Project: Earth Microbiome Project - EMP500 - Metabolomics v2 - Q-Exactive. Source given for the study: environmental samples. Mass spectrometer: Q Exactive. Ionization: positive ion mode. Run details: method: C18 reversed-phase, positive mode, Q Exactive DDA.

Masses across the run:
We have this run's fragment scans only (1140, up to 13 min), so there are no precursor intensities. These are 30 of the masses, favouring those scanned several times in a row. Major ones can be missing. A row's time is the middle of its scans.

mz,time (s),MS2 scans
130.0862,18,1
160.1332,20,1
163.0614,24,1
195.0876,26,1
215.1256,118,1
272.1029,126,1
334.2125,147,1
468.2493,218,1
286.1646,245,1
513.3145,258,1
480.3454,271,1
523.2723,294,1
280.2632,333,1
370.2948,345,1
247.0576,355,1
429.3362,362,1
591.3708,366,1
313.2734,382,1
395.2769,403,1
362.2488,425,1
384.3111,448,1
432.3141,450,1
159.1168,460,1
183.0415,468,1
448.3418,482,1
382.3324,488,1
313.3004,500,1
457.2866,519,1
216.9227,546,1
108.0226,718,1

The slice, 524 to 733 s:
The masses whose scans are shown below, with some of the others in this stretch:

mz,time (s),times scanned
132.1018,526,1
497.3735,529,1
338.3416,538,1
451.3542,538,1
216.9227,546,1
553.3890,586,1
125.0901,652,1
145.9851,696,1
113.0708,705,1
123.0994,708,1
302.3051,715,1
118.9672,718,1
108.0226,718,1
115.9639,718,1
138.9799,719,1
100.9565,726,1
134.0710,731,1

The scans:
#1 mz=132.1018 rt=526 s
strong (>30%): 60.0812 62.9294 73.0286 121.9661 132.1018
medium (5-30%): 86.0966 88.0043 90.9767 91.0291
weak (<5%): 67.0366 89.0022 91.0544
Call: Ion C6H14NO2+, likely [M]+ of C6H14NO2; structure open. Estimated probability 0.80. Class: Organonitrogen compounds.
Annotated peaks:
- 60.0812 C3H10N+ (loss of C3H4O2)
- 73.0286 C3H5O2+ (loss of C3H9N)
- 86.0966 C5H12N+ (loss of CH2O2)
- 132.1018 precursor
Candidates, with the chance of each:
- 2-formyloxyethyl(trimethyl)azanium, C[N+](C)(C)CCOC=O as [M]+, p=0.26
- Beta-alanine betaine, C[N+](C)(C)CCC(=O)[O-] as [M+H]+, p=0.11
- none of these, p=0.63

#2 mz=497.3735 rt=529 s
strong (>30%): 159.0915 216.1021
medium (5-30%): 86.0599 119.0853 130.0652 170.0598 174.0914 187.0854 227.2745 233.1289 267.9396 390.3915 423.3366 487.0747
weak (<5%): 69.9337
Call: [M+H]+ of C31H48N2O3; a weak lead is CCCCCCCCC=CCCCCCCCC(=O)NC(Cc1c[nH]c2ccccc12)C(=O)OCC or something close to it. Estimated probability 0.53. Class: Carboxylic acids and derivatives.
Annotated peaks:
- 86.0599 C4H8NO+
- 119.0853 C9H11+
- 130.0652 C9H8N+
- 159.0915 C10H11N2+
- 170.0598 C11H8NO+
- 174.0914 C11H12NO+
- 216.1021 C13H14NO2+
- 233.1289 C13H17N2O2+
- 423.3366 C28H43N2O+ (loss of C3H6O2)
Candidates for C31H48N2O3 [M+H]+, with the chance of each:
- CCCCCCCCC=CCCCCCCCC(=O)NC(Cc1c[nH]c2ccccc12)C(=O)OCC, p=0.42
- none of these, p=0.58

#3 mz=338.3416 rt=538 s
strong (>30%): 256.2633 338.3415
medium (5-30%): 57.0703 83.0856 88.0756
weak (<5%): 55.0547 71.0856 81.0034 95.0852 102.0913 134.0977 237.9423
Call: Ion C22H44NO+, likely [M+H]+ of C22H43NO; structure open. Estimated probability 0.72.
Annotated peaks:
- 55.0547 C4H7+
- 57.0703 C4H9+
- 83.0856 C6H11+
- 88.0756 C4H10NO+
- 256.2633 C16H34NO+ (loss of C6H10)
- 338.3415 precursor
Candidates for C22H43NO [M+H]+, with the chance of each:
- N-cyclohexylhexadecanamide, CCCCCCCCCCCCCCCC(=O)NC1CCCCC1, p=0.11
- none of these, p=0.89

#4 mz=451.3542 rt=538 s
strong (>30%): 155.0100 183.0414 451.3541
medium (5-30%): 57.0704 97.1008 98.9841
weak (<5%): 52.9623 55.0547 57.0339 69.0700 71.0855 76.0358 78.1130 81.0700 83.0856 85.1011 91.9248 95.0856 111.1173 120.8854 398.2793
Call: Ion C29H48NaO2+, likely [M+Na]+ of C29H48O2; structure open. Estimated probability 0.83. Class: Steroids and steroid derivatives. This ion alone may not settle the call.
Annotated peaks:
- 55.0547 C4H7+
- 57.0339 C3H5O+
- 57.0704 C4H9+
- 69.0700 C5H9+
- 71.0855 C5H11+
- 81.0700 C6H9+
- 83.0856 C6H11+
- 85.1011 C6H13+
- 95.0856 C7H11+
- 97.1008 C7H13+
- 111.1173 C8H15+
- 183.0414 C10H8NaO2+
- 451.3541 precursor

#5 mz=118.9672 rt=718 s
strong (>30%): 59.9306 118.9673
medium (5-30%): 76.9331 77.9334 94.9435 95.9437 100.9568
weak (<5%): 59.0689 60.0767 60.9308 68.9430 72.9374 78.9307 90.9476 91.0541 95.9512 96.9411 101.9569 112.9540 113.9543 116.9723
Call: Reads as inorganic or metal-containing ion. Estimated probability 0.80.

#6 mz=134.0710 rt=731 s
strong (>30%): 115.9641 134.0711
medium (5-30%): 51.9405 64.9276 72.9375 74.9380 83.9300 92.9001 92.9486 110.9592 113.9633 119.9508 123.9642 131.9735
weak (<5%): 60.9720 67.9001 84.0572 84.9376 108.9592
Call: Reads as inorganic or metal-containing ion. Estimated probability 0.80.

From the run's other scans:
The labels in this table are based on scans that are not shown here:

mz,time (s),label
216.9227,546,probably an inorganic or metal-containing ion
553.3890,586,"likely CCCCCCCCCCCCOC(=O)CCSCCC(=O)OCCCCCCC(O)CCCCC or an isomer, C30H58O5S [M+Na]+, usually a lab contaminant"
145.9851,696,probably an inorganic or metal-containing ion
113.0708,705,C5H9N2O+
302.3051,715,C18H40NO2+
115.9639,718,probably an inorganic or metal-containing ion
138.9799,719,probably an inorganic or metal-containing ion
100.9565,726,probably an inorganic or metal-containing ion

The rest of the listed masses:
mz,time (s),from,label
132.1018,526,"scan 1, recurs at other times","probably C6H14NO2 [M]+ (perhaps background, or a peak's tail)"
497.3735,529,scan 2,"tentatively CCCCCCCCC=CCCCCCCCC(=O)NC(Cc1c[nH]c2ccccc12)C(=O)OCC or an isomer, C31H48N2O3 [M+H]+"
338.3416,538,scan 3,probably C22H43NO [M+H]+
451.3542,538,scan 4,probably C29H48O2 [M+Na]+
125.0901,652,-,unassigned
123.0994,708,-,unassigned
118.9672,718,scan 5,probably an inorganic or metal-containing ion
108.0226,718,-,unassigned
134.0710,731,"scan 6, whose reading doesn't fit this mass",unassigned